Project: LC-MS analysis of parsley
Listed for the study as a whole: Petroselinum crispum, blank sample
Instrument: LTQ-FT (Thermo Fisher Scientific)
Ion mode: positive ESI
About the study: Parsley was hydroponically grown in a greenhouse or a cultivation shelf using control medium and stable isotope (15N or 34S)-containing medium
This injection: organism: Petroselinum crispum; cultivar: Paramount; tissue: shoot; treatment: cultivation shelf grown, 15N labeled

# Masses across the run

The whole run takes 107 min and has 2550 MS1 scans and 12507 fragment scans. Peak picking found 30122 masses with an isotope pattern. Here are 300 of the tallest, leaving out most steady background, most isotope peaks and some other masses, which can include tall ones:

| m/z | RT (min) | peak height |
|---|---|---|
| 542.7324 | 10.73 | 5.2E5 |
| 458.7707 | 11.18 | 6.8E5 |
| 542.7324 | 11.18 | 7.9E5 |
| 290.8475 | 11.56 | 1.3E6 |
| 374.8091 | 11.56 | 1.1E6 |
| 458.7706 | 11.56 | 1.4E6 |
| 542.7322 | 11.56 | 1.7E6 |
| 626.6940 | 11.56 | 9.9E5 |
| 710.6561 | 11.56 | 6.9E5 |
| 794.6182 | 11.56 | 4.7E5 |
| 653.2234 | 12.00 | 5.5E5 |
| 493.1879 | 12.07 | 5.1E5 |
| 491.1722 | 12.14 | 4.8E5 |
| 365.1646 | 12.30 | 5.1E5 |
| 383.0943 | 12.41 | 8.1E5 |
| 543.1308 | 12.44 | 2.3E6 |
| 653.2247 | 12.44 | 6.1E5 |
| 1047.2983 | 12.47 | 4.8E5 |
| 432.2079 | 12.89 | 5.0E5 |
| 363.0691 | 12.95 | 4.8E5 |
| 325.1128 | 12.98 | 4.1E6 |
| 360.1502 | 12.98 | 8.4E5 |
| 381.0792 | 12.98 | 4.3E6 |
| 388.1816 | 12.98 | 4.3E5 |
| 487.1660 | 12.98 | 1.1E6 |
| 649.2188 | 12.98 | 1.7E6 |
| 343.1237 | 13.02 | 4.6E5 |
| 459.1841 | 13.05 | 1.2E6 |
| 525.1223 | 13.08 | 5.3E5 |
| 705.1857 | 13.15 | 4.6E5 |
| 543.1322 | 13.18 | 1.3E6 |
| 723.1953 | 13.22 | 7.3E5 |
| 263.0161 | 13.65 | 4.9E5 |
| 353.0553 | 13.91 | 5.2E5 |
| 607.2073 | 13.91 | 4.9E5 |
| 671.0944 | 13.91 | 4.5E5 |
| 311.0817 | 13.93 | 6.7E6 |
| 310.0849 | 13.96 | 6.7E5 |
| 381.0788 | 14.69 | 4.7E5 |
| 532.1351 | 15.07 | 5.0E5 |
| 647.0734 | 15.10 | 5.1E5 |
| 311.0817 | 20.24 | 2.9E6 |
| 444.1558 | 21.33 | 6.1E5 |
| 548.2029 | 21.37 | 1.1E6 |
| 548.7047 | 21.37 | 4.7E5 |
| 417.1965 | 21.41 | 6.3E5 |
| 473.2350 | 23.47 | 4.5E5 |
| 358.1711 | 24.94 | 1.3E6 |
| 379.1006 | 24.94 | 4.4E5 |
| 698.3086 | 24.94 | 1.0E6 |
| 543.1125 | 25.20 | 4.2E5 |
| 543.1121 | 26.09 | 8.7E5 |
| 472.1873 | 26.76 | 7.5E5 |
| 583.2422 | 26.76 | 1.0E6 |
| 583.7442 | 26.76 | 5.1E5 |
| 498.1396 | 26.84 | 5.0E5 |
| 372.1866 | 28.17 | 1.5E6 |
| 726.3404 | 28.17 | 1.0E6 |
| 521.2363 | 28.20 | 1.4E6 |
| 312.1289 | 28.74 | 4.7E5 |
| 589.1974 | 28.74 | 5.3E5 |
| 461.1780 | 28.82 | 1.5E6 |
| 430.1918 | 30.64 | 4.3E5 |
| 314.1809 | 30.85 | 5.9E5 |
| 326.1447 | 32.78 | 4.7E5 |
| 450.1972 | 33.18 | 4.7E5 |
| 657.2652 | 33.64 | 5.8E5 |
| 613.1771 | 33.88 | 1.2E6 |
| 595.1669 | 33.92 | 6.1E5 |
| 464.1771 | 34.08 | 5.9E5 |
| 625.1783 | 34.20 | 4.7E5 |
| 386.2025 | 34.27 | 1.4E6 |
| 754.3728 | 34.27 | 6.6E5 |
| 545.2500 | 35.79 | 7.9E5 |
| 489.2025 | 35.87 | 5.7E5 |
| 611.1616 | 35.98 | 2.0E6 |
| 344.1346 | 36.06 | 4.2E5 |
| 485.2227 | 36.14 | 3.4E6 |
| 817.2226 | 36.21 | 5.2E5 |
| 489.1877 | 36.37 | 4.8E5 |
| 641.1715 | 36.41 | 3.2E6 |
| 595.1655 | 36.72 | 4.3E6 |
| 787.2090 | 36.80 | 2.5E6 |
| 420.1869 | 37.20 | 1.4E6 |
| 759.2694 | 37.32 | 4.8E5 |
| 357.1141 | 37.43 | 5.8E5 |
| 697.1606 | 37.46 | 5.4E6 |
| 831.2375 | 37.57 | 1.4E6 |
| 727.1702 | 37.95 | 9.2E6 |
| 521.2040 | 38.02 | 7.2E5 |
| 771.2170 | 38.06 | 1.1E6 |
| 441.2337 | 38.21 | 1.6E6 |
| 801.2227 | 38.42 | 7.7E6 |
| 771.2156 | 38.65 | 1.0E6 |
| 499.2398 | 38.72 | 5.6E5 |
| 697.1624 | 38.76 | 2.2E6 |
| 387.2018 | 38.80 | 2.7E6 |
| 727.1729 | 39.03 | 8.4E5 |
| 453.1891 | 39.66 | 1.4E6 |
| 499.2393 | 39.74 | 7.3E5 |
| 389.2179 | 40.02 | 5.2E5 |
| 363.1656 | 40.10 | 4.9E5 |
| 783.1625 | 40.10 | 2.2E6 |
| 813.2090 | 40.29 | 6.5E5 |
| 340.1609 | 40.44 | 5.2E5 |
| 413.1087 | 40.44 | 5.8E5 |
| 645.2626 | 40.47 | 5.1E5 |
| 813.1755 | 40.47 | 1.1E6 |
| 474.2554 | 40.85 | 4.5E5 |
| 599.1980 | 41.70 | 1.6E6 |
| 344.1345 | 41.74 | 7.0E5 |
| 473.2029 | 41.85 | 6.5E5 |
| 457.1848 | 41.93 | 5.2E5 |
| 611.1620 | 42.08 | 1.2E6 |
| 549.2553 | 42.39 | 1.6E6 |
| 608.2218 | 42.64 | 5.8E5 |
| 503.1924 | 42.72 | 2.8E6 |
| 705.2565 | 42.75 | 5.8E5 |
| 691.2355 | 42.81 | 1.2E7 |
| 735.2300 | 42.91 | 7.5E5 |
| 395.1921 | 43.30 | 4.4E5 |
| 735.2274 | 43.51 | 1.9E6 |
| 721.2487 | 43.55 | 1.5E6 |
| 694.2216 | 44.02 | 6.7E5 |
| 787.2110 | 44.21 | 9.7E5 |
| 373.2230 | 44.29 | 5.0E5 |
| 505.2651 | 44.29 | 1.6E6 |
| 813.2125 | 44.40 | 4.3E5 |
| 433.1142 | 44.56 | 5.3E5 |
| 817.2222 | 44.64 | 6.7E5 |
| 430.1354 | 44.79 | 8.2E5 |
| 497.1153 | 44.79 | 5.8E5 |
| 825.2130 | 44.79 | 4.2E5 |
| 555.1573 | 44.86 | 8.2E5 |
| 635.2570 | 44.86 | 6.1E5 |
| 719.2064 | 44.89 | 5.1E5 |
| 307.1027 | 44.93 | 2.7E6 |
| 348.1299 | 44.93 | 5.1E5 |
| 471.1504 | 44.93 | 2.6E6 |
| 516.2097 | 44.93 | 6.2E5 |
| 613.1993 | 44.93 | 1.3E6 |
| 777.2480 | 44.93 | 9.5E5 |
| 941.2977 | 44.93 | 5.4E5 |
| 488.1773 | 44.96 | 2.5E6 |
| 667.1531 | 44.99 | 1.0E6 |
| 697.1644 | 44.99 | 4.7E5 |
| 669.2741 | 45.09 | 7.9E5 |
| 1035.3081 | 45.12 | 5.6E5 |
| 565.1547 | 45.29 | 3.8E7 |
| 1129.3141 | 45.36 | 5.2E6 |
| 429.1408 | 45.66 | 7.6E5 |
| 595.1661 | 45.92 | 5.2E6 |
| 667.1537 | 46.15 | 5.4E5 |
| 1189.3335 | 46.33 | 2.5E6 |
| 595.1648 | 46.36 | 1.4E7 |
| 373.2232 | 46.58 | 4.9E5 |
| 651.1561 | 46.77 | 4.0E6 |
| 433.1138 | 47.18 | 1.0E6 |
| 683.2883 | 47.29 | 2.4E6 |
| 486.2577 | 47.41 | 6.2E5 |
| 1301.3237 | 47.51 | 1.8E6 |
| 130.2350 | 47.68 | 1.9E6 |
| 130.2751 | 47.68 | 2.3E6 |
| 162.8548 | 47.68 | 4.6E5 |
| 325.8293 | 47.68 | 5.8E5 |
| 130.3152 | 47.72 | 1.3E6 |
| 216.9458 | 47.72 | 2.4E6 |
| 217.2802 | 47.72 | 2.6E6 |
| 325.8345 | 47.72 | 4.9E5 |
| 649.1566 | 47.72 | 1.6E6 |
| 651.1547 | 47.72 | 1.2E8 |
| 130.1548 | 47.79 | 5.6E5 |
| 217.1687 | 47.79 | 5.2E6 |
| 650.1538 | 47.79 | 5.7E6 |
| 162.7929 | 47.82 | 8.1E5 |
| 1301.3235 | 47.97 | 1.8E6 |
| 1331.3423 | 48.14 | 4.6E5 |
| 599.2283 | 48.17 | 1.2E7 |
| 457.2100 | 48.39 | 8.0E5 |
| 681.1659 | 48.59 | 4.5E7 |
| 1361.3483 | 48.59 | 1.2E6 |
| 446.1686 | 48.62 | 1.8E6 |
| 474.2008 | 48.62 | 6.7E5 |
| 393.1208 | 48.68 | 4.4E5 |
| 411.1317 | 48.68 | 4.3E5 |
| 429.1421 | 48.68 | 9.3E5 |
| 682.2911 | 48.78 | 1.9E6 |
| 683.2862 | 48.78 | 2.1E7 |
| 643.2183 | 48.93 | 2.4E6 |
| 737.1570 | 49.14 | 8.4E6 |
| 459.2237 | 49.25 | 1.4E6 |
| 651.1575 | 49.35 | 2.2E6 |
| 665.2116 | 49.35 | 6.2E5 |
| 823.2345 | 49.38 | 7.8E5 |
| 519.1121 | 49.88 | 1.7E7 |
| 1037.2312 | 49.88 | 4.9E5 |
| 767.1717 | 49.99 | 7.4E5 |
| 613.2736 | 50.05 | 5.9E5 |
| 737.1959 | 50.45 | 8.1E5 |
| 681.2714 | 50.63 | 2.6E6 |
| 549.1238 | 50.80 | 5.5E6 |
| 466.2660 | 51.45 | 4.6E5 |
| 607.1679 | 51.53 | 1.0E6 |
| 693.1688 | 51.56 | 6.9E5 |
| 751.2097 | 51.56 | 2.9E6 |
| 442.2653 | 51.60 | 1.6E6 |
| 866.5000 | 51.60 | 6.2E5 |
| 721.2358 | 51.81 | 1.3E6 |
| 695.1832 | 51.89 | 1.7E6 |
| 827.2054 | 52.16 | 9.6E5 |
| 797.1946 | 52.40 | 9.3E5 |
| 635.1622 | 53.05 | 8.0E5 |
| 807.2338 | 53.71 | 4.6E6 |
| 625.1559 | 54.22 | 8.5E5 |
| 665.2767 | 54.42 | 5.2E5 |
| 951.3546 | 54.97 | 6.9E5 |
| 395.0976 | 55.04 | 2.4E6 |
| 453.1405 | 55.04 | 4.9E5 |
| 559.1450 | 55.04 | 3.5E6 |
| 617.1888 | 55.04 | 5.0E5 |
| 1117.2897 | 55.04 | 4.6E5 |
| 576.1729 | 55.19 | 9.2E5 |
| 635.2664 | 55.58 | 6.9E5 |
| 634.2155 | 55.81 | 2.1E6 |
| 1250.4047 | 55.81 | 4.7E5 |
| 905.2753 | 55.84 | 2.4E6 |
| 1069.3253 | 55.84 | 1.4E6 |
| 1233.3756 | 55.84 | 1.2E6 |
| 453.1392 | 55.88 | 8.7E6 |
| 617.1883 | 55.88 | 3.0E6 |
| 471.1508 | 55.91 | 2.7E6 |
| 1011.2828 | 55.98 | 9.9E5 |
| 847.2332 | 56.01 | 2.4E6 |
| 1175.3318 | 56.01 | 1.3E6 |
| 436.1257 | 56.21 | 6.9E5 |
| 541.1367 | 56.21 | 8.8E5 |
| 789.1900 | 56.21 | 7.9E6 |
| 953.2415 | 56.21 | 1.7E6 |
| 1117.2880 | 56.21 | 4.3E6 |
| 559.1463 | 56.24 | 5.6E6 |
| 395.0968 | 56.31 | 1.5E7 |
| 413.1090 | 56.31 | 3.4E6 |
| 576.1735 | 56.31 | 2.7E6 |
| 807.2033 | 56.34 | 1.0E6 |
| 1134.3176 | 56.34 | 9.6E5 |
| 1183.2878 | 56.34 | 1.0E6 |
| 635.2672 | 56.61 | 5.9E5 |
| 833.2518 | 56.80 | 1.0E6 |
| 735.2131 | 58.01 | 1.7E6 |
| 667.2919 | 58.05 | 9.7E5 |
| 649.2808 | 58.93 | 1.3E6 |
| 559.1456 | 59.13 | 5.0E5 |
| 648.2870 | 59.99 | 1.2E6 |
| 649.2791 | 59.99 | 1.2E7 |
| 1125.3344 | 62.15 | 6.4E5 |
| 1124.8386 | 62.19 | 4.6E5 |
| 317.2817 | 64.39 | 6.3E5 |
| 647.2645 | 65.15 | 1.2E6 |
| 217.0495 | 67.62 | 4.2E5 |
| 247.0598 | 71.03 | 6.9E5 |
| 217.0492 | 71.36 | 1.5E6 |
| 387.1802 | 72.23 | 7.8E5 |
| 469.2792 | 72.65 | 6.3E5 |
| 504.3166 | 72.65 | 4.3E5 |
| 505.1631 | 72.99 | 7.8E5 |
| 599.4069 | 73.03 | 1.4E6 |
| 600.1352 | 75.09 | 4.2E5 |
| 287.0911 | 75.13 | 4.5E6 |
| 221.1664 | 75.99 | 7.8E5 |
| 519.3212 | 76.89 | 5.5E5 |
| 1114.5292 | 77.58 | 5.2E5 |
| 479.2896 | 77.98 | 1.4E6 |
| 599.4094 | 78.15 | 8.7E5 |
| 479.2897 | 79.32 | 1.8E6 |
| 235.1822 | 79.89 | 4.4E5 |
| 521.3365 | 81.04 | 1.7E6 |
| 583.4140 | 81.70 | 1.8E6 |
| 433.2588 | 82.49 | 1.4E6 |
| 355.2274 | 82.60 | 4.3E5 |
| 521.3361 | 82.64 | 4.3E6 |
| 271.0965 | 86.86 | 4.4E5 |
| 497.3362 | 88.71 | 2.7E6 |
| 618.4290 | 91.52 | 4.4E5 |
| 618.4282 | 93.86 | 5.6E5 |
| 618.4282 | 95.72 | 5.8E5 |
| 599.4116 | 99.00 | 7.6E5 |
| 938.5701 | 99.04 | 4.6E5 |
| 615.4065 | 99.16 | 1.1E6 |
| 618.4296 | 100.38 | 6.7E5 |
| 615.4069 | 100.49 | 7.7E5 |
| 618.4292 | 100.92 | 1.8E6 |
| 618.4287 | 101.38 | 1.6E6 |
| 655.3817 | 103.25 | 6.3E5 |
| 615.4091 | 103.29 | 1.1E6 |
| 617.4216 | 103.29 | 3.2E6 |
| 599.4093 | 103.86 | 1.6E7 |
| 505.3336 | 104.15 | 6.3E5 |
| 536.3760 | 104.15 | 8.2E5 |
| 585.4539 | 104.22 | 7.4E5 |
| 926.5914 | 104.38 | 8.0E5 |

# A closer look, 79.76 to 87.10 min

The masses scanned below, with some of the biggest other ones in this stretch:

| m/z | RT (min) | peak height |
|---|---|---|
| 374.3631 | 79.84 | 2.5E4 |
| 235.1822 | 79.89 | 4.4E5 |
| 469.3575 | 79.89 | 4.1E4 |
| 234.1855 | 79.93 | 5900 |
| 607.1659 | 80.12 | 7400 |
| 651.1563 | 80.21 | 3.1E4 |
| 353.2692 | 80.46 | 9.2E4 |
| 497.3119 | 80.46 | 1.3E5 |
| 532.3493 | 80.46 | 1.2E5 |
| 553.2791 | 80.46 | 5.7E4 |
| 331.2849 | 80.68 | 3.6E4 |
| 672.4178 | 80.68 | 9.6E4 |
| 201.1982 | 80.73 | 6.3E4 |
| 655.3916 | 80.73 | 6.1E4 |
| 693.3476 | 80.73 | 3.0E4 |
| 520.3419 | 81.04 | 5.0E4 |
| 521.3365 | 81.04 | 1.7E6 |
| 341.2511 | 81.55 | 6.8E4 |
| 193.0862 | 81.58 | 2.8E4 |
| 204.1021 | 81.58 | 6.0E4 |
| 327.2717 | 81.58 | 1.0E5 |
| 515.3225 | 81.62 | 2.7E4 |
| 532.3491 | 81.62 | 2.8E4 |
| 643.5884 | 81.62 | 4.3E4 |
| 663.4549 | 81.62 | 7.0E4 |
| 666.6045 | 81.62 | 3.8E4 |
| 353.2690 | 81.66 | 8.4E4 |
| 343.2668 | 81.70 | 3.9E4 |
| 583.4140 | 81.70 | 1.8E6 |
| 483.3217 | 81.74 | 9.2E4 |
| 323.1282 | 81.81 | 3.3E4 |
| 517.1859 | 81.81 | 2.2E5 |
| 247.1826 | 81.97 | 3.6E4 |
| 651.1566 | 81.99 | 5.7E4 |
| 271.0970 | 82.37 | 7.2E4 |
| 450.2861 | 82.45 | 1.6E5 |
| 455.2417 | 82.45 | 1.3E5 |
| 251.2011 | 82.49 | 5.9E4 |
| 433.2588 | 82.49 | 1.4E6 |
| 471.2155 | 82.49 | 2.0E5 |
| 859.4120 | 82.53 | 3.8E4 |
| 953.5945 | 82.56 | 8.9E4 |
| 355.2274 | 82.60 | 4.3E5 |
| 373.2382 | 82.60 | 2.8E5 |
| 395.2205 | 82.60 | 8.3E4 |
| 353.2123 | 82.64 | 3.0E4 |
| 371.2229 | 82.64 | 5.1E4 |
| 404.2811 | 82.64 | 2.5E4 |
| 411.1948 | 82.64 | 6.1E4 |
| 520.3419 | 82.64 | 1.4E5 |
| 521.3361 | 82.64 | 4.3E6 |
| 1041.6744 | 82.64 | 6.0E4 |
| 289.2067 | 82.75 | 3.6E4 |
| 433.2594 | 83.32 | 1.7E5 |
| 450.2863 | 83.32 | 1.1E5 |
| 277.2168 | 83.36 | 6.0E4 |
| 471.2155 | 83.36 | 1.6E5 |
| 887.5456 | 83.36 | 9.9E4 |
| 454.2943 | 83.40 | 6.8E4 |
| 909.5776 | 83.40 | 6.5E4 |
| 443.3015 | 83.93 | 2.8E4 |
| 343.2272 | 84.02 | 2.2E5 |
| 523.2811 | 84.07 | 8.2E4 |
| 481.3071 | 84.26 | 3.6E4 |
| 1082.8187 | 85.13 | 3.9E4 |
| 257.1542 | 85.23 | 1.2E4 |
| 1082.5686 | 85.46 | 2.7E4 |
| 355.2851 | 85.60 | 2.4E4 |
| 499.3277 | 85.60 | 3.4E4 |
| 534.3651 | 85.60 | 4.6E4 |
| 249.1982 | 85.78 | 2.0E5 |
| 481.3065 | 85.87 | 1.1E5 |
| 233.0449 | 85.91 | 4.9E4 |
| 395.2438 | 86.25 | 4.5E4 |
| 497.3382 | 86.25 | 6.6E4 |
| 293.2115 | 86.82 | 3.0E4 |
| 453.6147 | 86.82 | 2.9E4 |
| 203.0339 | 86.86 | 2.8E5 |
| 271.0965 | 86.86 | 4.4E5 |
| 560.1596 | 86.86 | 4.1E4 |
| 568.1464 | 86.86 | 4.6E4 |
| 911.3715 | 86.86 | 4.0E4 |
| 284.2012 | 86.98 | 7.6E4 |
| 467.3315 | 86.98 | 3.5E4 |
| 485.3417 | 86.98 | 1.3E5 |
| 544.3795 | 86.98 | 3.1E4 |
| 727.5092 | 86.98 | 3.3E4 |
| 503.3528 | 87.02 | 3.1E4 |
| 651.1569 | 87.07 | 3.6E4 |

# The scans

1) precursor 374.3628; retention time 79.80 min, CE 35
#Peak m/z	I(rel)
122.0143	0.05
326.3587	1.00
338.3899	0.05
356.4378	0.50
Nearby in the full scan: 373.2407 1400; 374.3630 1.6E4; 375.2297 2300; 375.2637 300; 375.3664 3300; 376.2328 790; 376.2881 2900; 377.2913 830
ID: Ion formula probably C22H48NO3+. A better scan would help confirm this. Much of the strong signal is not assigned to this ion.

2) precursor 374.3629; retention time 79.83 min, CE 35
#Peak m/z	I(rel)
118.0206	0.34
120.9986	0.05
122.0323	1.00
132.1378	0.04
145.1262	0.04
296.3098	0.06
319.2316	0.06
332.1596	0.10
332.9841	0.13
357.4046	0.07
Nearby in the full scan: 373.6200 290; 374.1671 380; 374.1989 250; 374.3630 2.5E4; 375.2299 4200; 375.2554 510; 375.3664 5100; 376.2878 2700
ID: Ion formula probably C22H48NO3+. A better scan would help confirm this. Much of the strong signal is not assigned to this ion.

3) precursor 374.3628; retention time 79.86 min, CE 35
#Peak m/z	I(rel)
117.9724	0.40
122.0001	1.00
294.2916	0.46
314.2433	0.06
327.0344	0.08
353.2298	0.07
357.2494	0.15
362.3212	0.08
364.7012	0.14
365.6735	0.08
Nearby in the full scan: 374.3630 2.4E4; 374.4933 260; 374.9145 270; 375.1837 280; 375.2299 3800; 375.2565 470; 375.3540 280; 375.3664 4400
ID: Ion formula probably C22H48NO3+.

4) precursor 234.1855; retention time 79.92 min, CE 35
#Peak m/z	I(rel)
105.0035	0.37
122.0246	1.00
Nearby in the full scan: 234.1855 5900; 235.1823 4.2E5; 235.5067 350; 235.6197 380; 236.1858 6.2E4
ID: Ion formula probably C15H24NO+. A better scan would help confirm this. Much of the strong signal is not assigned to this ion.

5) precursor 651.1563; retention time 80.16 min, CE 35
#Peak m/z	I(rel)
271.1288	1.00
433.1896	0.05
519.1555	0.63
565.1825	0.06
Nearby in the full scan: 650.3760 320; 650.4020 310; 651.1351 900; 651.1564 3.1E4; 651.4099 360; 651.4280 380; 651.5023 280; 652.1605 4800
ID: Ion formula C29H31O17+; adduct and structure open. A better scan would help confirm this. Much of the strong signal is not assigned to this ion.

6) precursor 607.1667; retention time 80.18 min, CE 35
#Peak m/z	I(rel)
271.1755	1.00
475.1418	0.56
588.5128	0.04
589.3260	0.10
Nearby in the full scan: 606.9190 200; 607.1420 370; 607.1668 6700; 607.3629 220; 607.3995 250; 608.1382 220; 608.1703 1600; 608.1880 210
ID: Formula candidates: C29H27N4O11+, score 0.10. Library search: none.

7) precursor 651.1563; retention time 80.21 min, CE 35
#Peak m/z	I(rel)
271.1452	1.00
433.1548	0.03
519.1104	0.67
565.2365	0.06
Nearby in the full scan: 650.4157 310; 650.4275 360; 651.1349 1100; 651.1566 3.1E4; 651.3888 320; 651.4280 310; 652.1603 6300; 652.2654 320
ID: Ion formula C29H31O17+; adduct and structure open. A better scan would help confirm this. Much of the strong signal is not assigned to this ion.

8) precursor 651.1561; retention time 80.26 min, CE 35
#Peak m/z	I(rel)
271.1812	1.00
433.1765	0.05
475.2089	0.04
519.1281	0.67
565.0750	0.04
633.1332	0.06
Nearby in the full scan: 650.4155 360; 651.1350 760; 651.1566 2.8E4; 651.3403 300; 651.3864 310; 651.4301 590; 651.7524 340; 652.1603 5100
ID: Ion formula C29H31O17+; adduct and structure open. A better scan would help confirm this. Much of the strong signal is not assigned to this ion.

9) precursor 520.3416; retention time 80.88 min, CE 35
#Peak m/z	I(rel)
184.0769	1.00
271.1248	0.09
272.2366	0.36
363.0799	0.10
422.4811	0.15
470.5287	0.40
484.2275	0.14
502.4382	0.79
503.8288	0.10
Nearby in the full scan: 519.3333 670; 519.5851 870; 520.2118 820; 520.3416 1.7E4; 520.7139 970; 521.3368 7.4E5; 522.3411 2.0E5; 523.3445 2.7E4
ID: Ion formula probably C26H51NO7P+. A better scan would help confirm this. Much of the strong signal is not assigned to this ion.

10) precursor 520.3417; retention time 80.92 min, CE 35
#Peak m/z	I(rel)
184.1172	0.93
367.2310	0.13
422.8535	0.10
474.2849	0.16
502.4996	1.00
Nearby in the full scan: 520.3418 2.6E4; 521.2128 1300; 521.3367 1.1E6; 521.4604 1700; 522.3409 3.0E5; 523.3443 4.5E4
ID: Ion formula probably C26H51NO7P+. A better scan would help confirm this. Much of the strong signal is not assigned to this ion.

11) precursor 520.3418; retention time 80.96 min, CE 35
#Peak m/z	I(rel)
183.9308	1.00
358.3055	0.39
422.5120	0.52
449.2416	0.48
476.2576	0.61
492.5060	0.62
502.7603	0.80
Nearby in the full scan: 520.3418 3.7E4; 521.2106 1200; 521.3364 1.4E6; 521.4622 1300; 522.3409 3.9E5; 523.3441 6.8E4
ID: Ion formula probably C26H51NO7P+. A better scan would help confirm this. Much of the strong signal is not assigned to this ion.

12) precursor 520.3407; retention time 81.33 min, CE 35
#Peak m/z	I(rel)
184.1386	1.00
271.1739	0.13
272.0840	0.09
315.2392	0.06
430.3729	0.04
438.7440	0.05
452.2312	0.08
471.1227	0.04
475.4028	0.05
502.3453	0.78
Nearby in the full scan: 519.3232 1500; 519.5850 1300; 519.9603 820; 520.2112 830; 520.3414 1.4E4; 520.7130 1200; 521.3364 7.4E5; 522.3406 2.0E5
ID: Ion formula probably C26H51NO7P+. A better scan would help confirm this.

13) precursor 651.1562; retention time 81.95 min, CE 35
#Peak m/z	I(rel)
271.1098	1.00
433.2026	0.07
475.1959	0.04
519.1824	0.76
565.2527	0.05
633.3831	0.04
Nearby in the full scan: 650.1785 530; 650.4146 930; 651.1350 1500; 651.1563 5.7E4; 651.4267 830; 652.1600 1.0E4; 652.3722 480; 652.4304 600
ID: Formula candidates: C21H37N2O17P2+, score 0.54. If right, neutral C21H36N2O17P2, [M+H]+. Under C21H37N2O17P2+: fragments: 519.1824 C19H36O14P+, 271.1098 C13H20O4P+. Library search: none.

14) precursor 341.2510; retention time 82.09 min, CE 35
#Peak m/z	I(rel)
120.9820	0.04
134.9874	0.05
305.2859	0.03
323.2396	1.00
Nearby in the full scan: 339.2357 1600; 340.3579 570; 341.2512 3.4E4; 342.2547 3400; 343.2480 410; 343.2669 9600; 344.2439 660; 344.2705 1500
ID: Losses from the precursor: H2O to 323.2396. Formula candidates: C20H37O2S+, score 0.18. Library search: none.

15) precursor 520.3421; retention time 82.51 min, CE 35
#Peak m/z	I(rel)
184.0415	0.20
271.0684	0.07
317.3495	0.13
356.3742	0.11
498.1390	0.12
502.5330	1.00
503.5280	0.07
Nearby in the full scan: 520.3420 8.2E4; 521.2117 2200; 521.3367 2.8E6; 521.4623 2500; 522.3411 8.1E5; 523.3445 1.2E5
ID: Ion formula probably C26H51NO7P+. A better scan would help confirm this. Much of the strong signal is not assigned to this ion.

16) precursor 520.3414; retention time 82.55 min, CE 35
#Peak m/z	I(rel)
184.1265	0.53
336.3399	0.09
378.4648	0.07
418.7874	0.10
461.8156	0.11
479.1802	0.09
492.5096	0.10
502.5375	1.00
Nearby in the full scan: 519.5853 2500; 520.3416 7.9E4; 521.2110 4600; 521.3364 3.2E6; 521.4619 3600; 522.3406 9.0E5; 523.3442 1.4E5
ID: Ion formula probably C26H51NO7P+. A better scan would help confirm this. Much of the strong signal is not assigned to this ion.

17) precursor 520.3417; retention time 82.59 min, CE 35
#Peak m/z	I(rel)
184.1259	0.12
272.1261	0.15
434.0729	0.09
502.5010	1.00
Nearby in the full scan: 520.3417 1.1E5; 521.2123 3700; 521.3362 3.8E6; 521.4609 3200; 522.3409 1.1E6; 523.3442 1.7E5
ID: Ion formula probably C26H51NO7P+. A better scan would help confirm this. Much of the strong signal is not assigned to this ion.

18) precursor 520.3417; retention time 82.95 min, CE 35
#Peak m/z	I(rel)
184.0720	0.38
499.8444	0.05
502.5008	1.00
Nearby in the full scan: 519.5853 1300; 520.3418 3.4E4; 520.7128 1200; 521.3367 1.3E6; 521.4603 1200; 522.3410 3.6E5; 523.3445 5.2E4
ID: Ion formula probably C26H51NO7P+. A better scan would help confirm this. Much of the strong signal is not assigned to this ion.

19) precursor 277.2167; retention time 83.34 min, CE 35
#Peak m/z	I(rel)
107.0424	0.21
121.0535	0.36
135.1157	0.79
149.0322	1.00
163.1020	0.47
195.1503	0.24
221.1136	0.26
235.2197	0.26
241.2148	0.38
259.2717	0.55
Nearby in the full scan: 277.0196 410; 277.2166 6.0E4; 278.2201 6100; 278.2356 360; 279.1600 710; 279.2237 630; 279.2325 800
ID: No formula scored well. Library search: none.

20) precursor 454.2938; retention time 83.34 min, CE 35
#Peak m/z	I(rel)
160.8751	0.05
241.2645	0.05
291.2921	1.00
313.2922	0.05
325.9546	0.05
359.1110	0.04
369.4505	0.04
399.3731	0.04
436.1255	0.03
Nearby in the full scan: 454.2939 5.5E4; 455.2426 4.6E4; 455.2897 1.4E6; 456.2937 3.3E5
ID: Ion formula probably C21H45NO7P+. A better scan would help confirm this.

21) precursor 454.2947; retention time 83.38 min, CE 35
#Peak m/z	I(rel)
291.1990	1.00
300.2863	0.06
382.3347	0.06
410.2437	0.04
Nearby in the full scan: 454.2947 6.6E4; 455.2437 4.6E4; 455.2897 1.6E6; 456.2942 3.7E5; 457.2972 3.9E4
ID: Ion formula probably C21H45NO7P+. A better scan would help confirm this. Much of the strong signal is not assigned to this ion.

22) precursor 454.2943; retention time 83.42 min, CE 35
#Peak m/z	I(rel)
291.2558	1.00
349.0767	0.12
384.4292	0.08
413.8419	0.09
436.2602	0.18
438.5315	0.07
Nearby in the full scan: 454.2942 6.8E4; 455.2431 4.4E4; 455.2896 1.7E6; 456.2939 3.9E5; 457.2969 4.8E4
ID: A weak lead: LPE 16:0, C21H44NO7P, [M+H]+. A better scan would help confirm this.
Peak formulas, by exact mass: 291.2558 = C19H33NO+•

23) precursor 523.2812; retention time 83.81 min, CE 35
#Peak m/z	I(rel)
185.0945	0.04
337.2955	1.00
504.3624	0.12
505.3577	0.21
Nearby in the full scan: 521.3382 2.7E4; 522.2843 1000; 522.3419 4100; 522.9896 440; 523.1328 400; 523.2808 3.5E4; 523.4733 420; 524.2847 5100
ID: Formula candidates: C22H45N4O6P2+, score 0.23. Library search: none.

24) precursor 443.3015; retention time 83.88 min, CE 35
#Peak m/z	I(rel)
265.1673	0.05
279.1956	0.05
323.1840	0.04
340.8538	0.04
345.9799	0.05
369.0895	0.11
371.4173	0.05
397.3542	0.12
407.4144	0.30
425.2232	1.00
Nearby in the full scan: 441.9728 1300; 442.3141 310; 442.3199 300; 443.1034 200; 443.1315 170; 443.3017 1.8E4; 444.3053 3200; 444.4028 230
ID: Ion formula probably C25H39N4O3+. Much of the strong signal is not assigned to this ion.

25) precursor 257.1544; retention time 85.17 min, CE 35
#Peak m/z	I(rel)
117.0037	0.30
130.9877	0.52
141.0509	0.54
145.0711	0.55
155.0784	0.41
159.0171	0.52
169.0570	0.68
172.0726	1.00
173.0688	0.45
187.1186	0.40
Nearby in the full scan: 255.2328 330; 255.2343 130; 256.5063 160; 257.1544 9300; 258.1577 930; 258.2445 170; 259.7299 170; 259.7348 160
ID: No formula scored well. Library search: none.

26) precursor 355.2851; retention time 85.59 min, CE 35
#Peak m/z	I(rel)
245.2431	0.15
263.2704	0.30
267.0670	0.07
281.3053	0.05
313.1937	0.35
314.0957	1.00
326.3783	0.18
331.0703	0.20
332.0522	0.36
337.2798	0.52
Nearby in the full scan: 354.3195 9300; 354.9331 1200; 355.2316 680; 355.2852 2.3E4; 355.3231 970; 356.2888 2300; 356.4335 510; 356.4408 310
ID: Ion formula probably C21H39O4+. A better scan would help confirm this. Much of the strong signal is not assigned to this ion.

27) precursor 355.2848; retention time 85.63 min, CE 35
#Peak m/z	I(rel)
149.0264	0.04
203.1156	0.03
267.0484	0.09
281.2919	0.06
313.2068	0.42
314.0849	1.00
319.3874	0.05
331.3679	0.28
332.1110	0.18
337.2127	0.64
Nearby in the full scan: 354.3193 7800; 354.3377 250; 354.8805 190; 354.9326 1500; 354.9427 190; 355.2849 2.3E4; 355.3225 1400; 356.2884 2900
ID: Ion formula probably C21H39O4+. A better scan would help confirm this. Much of the strong signal is not assigned to this ion.

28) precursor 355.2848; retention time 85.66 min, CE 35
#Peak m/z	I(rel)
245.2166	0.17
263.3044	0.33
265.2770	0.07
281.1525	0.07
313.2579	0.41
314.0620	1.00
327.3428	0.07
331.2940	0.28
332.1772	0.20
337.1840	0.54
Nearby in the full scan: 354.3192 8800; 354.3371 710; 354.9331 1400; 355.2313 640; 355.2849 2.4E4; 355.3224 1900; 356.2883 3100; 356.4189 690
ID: Ion formula probably C21H39O4+. A better scan would help confirm this. Much of the strong signal is not assigned to this ion.

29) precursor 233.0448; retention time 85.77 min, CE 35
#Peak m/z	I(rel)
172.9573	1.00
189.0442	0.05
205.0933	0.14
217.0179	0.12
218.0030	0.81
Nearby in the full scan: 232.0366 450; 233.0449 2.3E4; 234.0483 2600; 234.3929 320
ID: Reads as inorganic or metal-containing ion. A better scan would help confirm this.

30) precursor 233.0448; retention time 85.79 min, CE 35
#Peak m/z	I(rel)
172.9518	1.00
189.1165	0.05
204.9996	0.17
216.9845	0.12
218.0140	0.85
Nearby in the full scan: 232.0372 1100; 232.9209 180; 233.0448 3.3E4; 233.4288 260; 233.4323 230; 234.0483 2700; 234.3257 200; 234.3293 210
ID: Reads as inorganic or metal-containing ion. A better scan would help confirm this.

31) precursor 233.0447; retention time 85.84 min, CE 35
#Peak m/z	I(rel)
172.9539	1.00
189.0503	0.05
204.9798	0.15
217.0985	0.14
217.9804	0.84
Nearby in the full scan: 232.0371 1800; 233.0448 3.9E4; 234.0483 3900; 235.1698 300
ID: Reads as inorganic or metal-containing ion.

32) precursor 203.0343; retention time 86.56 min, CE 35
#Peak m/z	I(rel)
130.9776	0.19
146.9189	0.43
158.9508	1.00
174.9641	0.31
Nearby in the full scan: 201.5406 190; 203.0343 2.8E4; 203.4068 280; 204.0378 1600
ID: Reads as inorganic or metal-containing ion.

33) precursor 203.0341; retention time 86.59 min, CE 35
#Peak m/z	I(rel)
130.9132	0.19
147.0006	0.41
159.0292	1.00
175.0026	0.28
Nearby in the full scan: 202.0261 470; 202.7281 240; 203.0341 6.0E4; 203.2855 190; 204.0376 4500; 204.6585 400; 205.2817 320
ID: Reads as inorganic or metal-containing ion. A better scan would help confirm this.

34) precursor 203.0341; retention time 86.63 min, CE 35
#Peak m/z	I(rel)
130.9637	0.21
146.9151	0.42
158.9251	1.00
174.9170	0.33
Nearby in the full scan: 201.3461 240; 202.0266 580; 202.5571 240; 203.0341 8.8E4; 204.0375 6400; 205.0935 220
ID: Reads as inorganic or metal-containing ion.

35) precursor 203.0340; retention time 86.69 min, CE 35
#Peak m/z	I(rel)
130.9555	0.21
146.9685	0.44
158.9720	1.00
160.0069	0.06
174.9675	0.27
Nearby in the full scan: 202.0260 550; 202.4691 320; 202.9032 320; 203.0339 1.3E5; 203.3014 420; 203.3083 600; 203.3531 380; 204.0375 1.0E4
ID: Reads as inorganic or metal-containing ion.

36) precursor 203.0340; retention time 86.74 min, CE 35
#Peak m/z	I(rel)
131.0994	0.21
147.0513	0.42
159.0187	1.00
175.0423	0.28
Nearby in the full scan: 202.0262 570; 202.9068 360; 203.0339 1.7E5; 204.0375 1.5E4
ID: Reads as inorganic or metal-containing ion. A better scan would help confirm this.

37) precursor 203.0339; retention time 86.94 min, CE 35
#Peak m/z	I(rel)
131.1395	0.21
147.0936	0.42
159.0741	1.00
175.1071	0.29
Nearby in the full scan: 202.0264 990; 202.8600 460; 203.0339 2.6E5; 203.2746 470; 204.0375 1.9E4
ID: Ion formula C11H7O4+; adduct and structure open. A better scan would help confirm this.

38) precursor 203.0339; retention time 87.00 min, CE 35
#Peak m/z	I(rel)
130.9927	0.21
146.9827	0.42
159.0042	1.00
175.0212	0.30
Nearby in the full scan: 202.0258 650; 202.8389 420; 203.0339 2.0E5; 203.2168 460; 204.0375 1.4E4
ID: Ion formula C11H7O4+; adduct and structure open. A better scan would help confirm this. Much of the strong signal is not assigned to this ion.

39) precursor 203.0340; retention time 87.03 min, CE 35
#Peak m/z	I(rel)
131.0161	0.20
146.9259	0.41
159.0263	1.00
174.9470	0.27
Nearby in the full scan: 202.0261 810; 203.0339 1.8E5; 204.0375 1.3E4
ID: Ion formula C11H7O4+; adduct and structure open. A better scan would help confirm this. Much of the strong signal is not assigned to this ion.

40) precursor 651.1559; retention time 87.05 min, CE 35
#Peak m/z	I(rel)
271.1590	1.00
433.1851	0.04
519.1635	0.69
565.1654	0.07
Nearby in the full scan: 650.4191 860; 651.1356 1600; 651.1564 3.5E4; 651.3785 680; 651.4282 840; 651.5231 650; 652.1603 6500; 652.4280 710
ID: Formula candidates: C24H38NaO15P2+, score 0.13. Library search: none.

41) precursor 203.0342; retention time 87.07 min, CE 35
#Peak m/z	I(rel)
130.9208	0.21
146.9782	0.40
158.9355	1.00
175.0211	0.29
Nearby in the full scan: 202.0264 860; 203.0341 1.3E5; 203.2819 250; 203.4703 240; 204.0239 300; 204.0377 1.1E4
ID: Reads as inorganic or metal-containing ion.

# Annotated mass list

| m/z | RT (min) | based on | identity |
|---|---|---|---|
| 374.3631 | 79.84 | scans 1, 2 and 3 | tentatively C22H48NO3+ (the spectrum may be mixed) |
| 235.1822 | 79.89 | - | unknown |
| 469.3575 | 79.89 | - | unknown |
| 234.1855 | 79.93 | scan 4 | tentatively C15H24NO+ (the spectrum may be mixed) |
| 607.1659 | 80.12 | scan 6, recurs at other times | unknown (perhaps background, or a peak's tail) |
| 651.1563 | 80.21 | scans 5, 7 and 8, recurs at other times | probably C29H31O17+ (the spectrum may be mixed) (perhaps background, or a peak's tail) |
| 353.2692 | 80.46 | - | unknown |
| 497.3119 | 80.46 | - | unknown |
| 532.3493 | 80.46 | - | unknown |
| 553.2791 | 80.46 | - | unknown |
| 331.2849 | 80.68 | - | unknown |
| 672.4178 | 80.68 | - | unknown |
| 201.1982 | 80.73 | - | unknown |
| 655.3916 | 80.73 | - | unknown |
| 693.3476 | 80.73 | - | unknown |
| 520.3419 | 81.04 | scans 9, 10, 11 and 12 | tentatively C26H51NO7P+ (the spectrum may be mixed) |
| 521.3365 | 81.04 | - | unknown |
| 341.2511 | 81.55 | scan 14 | unknown |
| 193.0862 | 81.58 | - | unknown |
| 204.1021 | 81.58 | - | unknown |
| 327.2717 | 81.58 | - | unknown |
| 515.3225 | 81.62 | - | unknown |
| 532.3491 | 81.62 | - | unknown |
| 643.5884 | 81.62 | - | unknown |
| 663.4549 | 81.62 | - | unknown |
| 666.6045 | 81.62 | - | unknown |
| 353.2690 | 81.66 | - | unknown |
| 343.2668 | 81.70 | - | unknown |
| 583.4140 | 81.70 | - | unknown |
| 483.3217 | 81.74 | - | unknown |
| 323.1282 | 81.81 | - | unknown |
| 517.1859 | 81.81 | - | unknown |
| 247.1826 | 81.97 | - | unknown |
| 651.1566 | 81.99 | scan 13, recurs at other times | unknown (perhaps background, or a peak's tail) |
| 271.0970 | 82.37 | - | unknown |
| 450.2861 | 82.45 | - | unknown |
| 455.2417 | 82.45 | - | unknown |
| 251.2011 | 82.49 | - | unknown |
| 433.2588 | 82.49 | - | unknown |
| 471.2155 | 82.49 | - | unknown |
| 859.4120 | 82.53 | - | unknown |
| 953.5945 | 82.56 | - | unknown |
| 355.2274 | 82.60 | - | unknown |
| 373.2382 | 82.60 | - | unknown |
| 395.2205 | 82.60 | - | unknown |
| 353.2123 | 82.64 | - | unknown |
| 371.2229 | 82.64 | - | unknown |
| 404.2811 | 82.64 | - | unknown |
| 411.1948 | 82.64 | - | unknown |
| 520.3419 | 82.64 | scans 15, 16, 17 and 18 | tentatively C26H51NO7P+ (the spectrum may be mixed) |
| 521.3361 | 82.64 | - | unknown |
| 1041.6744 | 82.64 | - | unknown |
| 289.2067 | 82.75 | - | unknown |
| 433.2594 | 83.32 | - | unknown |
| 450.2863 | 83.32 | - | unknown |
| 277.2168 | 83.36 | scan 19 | unknown |
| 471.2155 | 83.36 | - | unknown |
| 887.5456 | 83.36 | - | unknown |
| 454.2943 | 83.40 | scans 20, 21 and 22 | tentatively LPE 16:0, C21H44NO7P [M+H]+ |
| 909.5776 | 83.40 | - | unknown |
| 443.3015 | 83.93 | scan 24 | tentatively C25H39N4O3+ (the spectrum may be mixed) |
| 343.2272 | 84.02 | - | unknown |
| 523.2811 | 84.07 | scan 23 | unknown |
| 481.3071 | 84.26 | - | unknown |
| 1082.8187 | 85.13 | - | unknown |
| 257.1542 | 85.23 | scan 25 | unknown |
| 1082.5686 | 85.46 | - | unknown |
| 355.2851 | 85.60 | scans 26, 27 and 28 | tentatively C21H39O4+ (the spectrum may be mixed) |
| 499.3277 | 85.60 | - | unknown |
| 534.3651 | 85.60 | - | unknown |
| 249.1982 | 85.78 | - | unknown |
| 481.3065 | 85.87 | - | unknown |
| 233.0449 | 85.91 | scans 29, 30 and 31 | probably an inorganic or metal-containing ion |
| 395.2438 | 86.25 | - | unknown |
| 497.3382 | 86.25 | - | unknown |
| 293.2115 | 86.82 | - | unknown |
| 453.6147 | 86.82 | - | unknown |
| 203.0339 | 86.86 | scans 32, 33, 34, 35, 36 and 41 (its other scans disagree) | probably an inorganic or metal-containing ion |
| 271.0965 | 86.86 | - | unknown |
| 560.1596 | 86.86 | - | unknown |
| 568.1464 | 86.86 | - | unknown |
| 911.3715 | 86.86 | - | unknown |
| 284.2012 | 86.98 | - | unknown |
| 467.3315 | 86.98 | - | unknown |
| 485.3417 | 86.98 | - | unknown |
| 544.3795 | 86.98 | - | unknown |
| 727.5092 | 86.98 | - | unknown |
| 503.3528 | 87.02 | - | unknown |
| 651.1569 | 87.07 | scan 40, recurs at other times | unknown (perhaps background, or a peak's tail) |